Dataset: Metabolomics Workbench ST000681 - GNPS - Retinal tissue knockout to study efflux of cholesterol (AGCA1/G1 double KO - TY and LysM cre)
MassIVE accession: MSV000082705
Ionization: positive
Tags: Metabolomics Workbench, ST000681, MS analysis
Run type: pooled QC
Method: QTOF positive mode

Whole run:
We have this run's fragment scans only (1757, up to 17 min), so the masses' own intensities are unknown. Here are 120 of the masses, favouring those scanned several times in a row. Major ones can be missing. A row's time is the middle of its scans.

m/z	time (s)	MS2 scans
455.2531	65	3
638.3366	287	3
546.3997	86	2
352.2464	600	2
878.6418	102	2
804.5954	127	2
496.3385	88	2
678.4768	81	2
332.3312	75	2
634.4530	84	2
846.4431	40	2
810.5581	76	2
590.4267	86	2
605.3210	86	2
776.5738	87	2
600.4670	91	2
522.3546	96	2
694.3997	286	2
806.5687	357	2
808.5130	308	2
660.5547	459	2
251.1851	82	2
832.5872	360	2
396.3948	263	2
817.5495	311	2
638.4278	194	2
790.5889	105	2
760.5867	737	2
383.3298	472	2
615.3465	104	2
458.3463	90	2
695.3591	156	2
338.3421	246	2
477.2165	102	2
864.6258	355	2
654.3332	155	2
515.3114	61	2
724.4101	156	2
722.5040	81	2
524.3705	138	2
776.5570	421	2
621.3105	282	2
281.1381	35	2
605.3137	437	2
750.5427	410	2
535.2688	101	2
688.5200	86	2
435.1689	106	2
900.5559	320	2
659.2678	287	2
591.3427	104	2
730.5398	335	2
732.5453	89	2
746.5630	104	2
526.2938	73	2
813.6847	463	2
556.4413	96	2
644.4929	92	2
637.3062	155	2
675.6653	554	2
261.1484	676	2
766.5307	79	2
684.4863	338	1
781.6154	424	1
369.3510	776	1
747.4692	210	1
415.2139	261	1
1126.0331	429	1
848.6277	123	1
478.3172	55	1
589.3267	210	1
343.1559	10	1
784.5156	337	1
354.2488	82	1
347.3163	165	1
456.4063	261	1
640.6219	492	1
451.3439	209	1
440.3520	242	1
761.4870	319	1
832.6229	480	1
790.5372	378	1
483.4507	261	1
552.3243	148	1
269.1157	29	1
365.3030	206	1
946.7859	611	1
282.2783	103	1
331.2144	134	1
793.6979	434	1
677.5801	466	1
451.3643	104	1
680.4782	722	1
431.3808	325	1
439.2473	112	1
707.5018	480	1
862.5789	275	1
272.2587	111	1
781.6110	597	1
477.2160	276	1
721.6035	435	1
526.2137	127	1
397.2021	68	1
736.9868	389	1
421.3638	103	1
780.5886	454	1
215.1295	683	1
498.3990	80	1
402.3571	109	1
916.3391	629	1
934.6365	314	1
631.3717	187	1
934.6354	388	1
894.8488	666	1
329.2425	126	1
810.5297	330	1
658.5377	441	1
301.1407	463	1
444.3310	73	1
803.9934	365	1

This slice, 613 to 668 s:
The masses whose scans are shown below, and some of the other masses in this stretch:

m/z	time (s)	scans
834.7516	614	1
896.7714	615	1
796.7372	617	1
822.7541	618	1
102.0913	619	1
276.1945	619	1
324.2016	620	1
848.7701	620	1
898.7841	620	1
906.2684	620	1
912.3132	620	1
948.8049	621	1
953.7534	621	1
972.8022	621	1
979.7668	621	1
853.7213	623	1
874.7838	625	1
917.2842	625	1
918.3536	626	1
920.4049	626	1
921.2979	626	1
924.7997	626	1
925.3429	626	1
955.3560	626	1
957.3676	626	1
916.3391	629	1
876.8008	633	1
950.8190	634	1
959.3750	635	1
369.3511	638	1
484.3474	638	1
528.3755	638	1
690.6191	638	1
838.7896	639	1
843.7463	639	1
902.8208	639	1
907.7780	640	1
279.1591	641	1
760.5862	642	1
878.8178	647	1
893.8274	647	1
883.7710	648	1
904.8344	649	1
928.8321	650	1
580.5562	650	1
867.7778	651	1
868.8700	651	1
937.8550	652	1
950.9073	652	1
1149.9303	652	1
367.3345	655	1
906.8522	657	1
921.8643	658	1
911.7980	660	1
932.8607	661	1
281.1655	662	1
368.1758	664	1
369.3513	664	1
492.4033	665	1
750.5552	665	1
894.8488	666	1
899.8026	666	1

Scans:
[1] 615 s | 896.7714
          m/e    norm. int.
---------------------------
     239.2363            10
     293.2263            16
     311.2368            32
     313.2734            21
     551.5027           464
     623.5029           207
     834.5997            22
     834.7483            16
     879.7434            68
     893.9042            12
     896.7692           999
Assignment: triacylglycerol; TG 54:6; C57H98O6; [M+NH4]+.
Peaks: m/z 311.2368 C22H31O+ | m/z 313.2734 C19H37O3+ | m/z 551.5027 C35H67O4+ | m/z 623.5029 C41H67O4+ | m/z 879.7434 C57H99O6+ (loss of NH3) | m/z 896.7692 C57H102NO6+ (precursor)

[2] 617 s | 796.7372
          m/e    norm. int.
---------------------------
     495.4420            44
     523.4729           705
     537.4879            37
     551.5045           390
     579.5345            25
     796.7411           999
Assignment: Lipid: TG 46:0 (C49H94O6, [M+NH4]+).
Peaks: m/z 495.4420 C31H59O4+ | m/z 523.4729 C33H63O4+ | m/z 537.4879 C34H65O4+ | m/z 551.5045 C35H67O4+ | m/z 796.7411 C49H98NO6+ (precursor)

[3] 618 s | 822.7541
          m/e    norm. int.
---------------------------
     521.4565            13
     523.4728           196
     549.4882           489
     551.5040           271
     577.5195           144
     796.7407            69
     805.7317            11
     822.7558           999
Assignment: Level 3: TG 48:1 | C51H96O6 | [M+NH4]+.
Peaks: m/z 523.4728 C33H63O4+ | m/z 549.4882 C35H65O4+ | m/z 551.5040 C35H67O4+ | m/z 577.5195 C37H69O4+ | m/z 796.7407 C49H98NO6+ (loss of C2H2) | m/z 822.7558 C51H100NO6+ (precursor)

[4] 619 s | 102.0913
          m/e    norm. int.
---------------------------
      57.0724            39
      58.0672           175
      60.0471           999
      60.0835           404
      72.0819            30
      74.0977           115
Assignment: Ion formula probably C5H12NO+.

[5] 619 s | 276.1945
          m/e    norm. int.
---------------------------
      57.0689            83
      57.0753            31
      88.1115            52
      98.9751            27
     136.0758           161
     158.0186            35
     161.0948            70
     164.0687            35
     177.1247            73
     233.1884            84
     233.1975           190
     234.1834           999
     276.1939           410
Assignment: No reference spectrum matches. No formula scored well. Precursor loses C2H2O to 234.1834. Small ions: 136.0758 C8H10NO+, 88.1115 C5H14N+, 57.0689 C4H9+.

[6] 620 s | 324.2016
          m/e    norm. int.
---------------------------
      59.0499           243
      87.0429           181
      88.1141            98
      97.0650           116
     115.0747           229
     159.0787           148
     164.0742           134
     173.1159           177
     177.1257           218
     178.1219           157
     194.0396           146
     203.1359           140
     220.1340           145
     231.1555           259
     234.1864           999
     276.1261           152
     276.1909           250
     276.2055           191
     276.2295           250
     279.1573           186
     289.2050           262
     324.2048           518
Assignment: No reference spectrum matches. No formula scored well. Small ions: 97.0650 C6H9O+, 87.0429 C4H7O2+, 59.0499 C3H7O+.

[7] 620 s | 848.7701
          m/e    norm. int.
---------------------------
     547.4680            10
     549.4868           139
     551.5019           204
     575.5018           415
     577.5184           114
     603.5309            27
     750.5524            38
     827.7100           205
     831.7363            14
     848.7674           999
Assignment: triacylglycerol; TG 50:2; C53H98O6; [M+NH4]+.
Peaks: m/z 549.4868 C35H65O4+ | m/z 551.5019 C35H67O4+ | m/z 575.5018 C37H67O4+ | m/z 577.5184 C37H69O4+ | m/z 603.5309 C39H71O4+ | m/z 848.7674 C53H102NO6+ (precursor)

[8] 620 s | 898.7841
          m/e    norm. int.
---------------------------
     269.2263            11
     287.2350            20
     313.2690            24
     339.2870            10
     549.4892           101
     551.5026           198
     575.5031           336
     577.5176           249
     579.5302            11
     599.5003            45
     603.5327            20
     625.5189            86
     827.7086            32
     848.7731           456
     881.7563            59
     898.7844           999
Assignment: Composition C57H104NO6+; not identified further. Class: Glycerolipids. A better scan would help confirm this.
Peaks: m/z 287.2350 C20H31O+ | m/z 549.4892 C35H65O4+ | m/z 551.5026 C35H67O4+ | m/z 575.5031 C37H67O4+ | m/z 577.5176 C37H69O4+ | m/z 599.5003 C39H67O4+ | m/z 603.5327 C39H71O4+ | m/z 625.5189 C41H69O4+ | m/z 827.7086 C53H95O6+ (loss of C4H9N) | m/z 848.7731 C53H102NO6+ (loss of C4H2) | m/z 881.7563 C57H101O6+ (loss of NH3) | m/z 898.7844 C57H104NO6+ (precursor)

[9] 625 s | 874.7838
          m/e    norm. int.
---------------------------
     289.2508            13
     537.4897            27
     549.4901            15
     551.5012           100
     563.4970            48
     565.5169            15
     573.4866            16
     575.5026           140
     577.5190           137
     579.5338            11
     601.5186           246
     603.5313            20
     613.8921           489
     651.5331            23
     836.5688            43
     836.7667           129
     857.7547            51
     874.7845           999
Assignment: Composition C55H104NO6+; not identified further. Class: Glycerolipids.
Peaks: m/z 537.4897 C34H65O4+ | m/z 551.5012 C35H67O4+ | m/z 575.5026 C37H67O4+ | m/z 577.5190 C37H69O4+ | m/z 601.5186 C39H69O4+ | m/z 603.5313 C39H71O4+ | m/z 836.7667 C52H102NO6+ (loss of C3H2) | m/z 857.7547 C55H101O6+ (loss of NH3) | m/z 874.7845 C55H104NO6+ (precursor)

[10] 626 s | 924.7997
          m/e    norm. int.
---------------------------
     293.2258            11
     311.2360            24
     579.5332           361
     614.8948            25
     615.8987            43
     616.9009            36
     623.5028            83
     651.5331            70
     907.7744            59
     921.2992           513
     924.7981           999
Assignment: Lipid: TG 56:6 (C59H102O6, [M+NH4]+).
Peaks: m/z 311.2360 C22H31O+ | m/z 579.5332 C37H71O4+ | m/z 623.5028 C41H67O4+ | m/z 651.5331 C43H71O4+ | m/z 907.7744 C59H103O6+ (loss of NH3) | m/z 924.7981 C59H106NO6+ (precursor)

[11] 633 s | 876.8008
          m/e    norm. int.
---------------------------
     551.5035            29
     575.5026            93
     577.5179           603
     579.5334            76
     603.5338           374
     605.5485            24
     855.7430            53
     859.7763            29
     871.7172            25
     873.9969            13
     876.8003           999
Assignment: Lipid: TG 52:2 (C55H102O6, [M+NH4]+).
Peaks: m/z 551.5035 C35H67O4+ | m/z 575.5026 C37H67O4+ | m/z 577.5179 C37H69O4+ | m/z 579.5334 C37H71O4+ | m/z 603.5338 C39H71O4+ | m/z 859.7763 C55H103O6+ (loss of NH3) | m/z 876.8003 C55H106NO6+ (precursor)

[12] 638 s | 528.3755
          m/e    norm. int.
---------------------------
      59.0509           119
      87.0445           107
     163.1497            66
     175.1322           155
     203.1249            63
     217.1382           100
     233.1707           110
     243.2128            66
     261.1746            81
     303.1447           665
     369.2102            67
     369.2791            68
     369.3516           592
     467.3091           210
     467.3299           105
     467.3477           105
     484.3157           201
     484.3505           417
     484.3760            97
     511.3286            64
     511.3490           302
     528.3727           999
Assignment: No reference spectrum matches. No formula scored well. Precursor loses NH3 to 511.3490. Small ions: 87.0445 C4H7O2+.

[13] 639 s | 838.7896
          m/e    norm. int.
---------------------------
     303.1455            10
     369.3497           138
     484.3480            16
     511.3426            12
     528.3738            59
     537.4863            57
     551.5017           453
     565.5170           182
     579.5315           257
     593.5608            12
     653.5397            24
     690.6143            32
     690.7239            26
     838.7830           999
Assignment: [M+NH4]+ of TG 49:0, C52H100O6 (rule-based lipid annotation).
Peaks: m/z 369.3497 C27H45+ | m/z 537.4863 C34H65O4+ | m/z 551.5017 C35H67O4+ | m/z 565.5170 C36H69O4+ | m/z 579.5315 C37H71O4+ | m/z 838.7830 C52H104NO6+ (precursor)

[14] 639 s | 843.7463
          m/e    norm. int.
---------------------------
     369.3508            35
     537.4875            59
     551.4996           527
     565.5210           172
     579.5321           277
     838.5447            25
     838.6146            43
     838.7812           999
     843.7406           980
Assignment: Comes out with scan 13, and the two masses fit one molecule, C52H100O6, as [M+NH4]+ there and [M+Na]+ here. The ion is then C52H100NaO6+.

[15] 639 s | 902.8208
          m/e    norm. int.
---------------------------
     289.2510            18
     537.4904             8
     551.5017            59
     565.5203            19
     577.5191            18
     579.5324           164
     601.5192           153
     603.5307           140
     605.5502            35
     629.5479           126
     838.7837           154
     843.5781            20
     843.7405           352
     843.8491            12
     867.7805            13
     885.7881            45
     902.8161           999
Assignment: Ion formula probably C57H108NO6+. Class: Glycerolipids.
Peaks: m/z 289.2510 C20H33O+ | m/z 551.5017 C35H67O4+ | m/z 565.5203 C36H69O4+ | m/z 577.5191 C37H69O4+ | m/z 579.5324 C37H71O4+ | m/z 601.5192 C39H69O4+ | m/z 603.5307 C39H71O4+ | m/z 605.5502 C39H73O4+ | m/z 629.5479 C41H73O4+ | m/z 838.7837 C52H104NO6+ (loss of C5H4) | m/z 843.7405 C54H99O6+ (loss of C3H9N) | m/z 885.7881 C57H105O6+ (loss of NH3) | m/z 902.8161 C57H108NO6+ (precursor)

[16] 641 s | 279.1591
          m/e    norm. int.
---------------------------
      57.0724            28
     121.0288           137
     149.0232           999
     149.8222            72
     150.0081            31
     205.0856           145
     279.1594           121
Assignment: Ion C16H23O4+, likely [M+H]+ of C16H22O4; structure open. Class: Benzene and substituted derivatives.
Peaks: m/z 121.0288 C7H5O2+ (loss of C9H18O2) | m/z 149.0232 C8H5O3+ (loss of C8H18O) | m/z 205.0856 C12H13O3+ (loss of C4H10O) | m/z 279.1594 C16H23O4+ (precursor)
Candidates for C16H22O4 [M+H]+, with the chance of each: Octyl hydrogen phthalate, CCCCCCCCOC(=O)c1ccccc1C(=O)O 47% | Dibutyl phthalate, CCCCOC(=O)c1ccccc1C(=O)OCCCC 17% | Diisobutyl phthalate, CC(C)COC(=O)c1ccccc1C(=O)OCC(C)C 3% | not listed 33%

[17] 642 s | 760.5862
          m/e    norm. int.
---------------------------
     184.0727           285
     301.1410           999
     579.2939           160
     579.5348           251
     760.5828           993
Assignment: Likely the lipid PC 34:1 (C42H82NO8P, [M+H]+).
Peaks: m/z 184.0727 C5H15NO4P+ | m/z 301.1410 C11H26O7P+ | m/z 579.5348 C37H71O4+ (loss of C5H12NO4P) | m/z 760.5828 C42H83NO8P+ (precursor)

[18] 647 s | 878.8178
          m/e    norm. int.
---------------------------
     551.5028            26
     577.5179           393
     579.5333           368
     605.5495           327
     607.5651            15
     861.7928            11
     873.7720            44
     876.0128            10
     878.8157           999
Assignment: [M+NH4]+ of TG 52:1, C55H104O6 (rule-based lipid annotation).
Peaks: m/z 551.5028 C35H67O4+ | m/z 577.5179 C37H69O4+ | m/z 579.5333 C37H71O4+ | m/z 605.5495 C39H73O4+ | m/z 878.8157 C55H108NO6+ (precursor)

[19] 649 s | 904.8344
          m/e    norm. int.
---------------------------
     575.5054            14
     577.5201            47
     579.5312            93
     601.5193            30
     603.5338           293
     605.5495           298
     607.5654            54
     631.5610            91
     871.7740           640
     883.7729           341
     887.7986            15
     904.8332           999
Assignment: triacylglycerol; TG 54:2; C57H106O6; [M+NH4]+.
Peaks: m/z 577.5201 C37H69O4+ | m/z 579.5312 C37H71O4+ | m/z 603.5338 C39H71O4+ | m/z 605.5495 C39H73O4+ | m/z 607.5654 C39H75O4+ | m/z 904.8332 C57H110NO6+ (precursor)

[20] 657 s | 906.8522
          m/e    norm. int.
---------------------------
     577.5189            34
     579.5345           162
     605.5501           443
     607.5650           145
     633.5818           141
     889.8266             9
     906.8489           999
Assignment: [M+NH4]+ of TG 54:1, C57H108O6 (rule-based lipid annotation).
Peaks: m/z 577.5189 C37H69O4+ | m/z 579.5345 C37H71O4+ | m/z 605.5501 C39H73O4+ | m/z 607.5650 C39H75O4+ | m/z 633.5818 C41H77O4+ | m/z 906.8489 C57H112NO6+ (precursor)

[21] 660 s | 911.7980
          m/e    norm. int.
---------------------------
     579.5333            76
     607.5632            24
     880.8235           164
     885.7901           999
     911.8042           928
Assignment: Ion formula probably C57H108NaO6+. Another ion of the same compound would help confirm this.

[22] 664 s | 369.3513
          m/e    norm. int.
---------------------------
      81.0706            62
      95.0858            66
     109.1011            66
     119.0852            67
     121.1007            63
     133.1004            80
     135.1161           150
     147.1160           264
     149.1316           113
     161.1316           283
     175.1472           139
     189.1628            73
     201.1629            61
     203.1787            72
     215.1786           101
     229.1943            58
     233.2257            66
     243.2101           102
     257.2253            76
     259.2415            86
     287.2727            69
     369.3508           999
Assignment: Composition C27H45+; not identified further. Class: Steroids and steroid derivatives.
Peaks: m/z 81.0706 C6H9+ | m/z 95.0858 C7H11+ | m/z 109.1011 C8H13+ | m/z 119.0852 C9H11+ | m/z 121.1007 C9H13+ | m/z 133.1004 C10H13+ | m/z 135.1161 C10H15+ | m/z 147.1160 C11H15+ | m/z 149.1316 C11H17+ | m/z 161.1316 C12H17+ | m/z 175.1472 C13H19+ (loss of C14H26) | m/z 189.1628 C14H21+ (loss of C13H24) | m/z 201.1629 C15H21+ (loss of C12H24) | m/z 203.1787 C15H23+ (loss of C12H22) | m/z 215.1786 C16H23+ (loss of C11H22) | m/z 229.1943 C17H25+ (loss of C10H20) | m/z 233.2257 C17H29+ (loss of C10H16) | m/z 243.2101 C18H27+ (loss of C9H18) | m/z 257.2253 C19H29+ (loss of C8H16) | m/z 259.2415 C19H31+ (loss of C8H14) | m/z 287.2727 C21H35+ (loss of C6H10) | m/z 369.3508 C27H45+ (precursor)

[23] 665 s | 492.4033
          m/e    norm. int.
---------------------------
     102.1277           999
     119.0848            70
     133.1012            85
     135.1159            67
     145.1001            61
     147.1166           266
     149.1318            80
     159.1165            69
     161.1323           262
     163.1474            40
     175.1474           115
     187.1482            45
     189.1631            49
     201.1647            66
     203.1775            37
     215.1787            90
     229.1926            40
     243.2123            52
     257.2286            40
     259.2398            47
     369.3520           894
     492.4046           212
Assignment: Ion formula probably C30H54NO4+. A better scan would help confirm this.
Peaks: m/z 119.0848 C9H11+ | m/z 133.1012 C10H13+ | m/z 135.1159 C10H15+ | m/z 145.1001 C11H13+ | m/z 147.1166 C11H15+ | m/z 149.1318 C11H17+ | m/z 159.1165 C12H15+ | m/z 161.1323 C12H17+ | m/z 163.1474 C12H19+ | m/z 175.1474 C13H19+ | m/z 187.1482 C14H19+ | m/z 189.1631 C14H21+ | m/z 201.1647 C15H21+ | m/z 215.1787 C16H23+ | m/z 369.3520 C27H45+ (loss of C3H9NO4) | m/z 492.4046 C30H54NO4+ (precursor)

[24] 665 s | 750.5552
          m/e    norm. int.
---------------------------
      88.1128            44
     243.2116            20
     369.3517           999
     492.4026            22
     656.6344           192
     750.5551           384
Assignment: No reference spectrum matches. Candidate ion formulas, none certain: C43H76NO9+, score 0.11.

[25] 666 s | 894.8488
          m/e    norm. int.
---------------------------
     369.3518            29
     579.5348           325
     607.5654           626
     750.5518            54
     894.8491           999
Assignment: Level 3: TG 53:0 | C56H108O6 | [M+NH4]+.
Peaks: m/z 369.3518 C27H45+ | m/z 579.5348 C37H71O4+ | m/z 607.5654 C39H75O4+ | m/z 894.8491 C56H112NO6+ (precursor)

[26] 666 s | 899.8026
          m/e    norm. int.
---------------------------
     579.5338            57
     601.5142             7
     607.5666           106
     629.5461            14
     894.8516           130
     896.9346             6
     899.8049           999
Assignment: Comes out with scan 25, and together they fit one molecule, C56H108O6, as [M+NH4]+ there and [M+Na]+ here. So this ion is probably C56H108NaO6+.
Peaks: m/z 601.5142 C37H70NaO4+ | m/z 629.5461 C39H74NaO4+ | m/z 899.8049 C56H108NaO6+ (precursor)

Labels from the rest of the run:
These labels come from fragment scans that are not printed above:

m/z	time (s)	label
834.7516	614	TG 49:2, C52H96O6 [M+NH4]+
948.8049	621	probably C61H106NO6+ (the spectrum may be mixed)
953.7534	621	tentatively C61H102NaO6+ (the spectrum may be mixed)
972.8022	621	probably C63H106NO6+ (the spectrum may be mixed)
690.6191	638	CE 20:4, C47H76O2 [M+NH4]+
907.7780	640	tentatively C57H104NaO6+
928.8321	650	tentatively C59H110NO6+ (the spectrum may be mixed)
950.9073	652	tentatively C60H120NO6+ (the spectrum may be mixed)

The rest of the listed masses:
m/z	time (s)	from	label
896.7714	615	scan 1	TG 54:6, C57H98O6 [M+NH4]+
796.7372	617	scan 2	TG 46:0, C49H94O6 [M+NH4]+
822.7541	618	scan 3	TG 48:1, C51H96O6 [M+NH4]+
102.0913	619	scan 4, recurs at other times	tentatively C5H12NO+ (perhaps background, or a peak's tail)
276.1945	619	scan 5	unknown
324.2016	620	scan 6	unknown
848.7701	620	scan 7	TG 50:2, C53H98O6 [M+NH4]+
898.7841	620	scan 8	probably C57H104NO6+
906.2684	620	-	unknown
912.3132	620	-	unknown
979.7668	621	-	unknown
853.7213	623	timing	probably [M+Na]+ of the molecule that gives 848.7701 (TG 50:2)
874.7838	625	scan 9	C55H104NO6+
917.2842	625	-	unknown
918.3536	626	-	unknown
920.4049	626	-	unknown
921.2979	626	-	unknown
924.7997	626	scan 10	TG 56:6, C59H102O6 [M+NH4]+
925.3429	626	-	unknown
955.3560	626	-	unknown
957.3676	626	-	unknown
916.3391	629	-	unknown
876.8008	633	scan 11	TG 52:2, C55H102O6 [M+NH4]+
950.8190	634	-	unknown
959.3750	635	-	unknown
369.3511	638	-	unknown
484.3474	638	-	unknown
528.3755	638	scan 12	unknown
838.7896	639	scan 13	TG 49:0, C52H100O6 [M+NH4]+
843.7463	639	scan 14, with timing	probably [M+Na]+ of the molecule that gives 838.7896 (TG 49:0)
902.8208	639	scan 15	tentatively C57H108NO6+
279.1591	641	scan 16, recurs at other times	probably C16H22O4 [M+H]+ (perhaps background, or a peak's tail)
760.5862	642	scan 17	likely PC 34:1, C42H82NO8P [M+H]+
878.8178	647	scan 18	TG 52:1, C55H104O6 [M+NH4]+
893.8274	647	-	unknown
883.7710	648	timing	probably [M+Na]+ of the molecule that gives 878.8178 (TG 52:1)
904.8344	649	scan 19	TG 54:2, C57H106O6 [M+NH4]+
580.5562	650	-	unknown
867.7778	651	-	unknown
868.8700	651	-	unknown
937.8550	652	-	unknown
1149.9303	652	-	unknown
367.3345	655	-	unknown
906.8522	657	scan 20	TG 54:1, C57H108O6 [M+NH4]+
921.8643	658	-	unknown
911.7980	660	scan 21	tentatively C57H108NaO6+
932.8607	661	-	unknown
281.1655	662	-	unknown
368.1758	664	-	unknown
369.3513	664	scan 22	C27H45+
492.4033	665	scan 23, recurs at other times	tentatively C30H54NO4+ (perhaps background, or a peak's tail)
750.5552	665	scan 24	unknown
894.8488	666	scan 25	TG 53:0, C56H108O6 [M+NH4]+
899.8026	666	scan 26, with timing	probably [M+Na]+ of the molecule that gives 894.8488 (TG 53:0)

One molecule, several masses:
- At 620 s, 2 masses probably come from one molecule, TG 50:2 (C53H98O6): 848.7701 [M+NH4]+ and 853.7213 [M+Na]+.
- At 639 s, 2 masses probably come from one molecule, TG 49:0 (C52H100O6): 838.7896 [M+NH4]+ and 843.7463 [M+Na]+.
- At 647 s, 2 masses probably come from one molecule, TG 52:1 (C55H104O6): 878.8178 [M+NH4]+ and 883.7710 [M+Na]+.
- At 666 s, 2 masses probably come from one molecule, TG 53:0 (C56H108O6): 894.8488 [M+NH4]+ and 899.8026 [M+Na]+.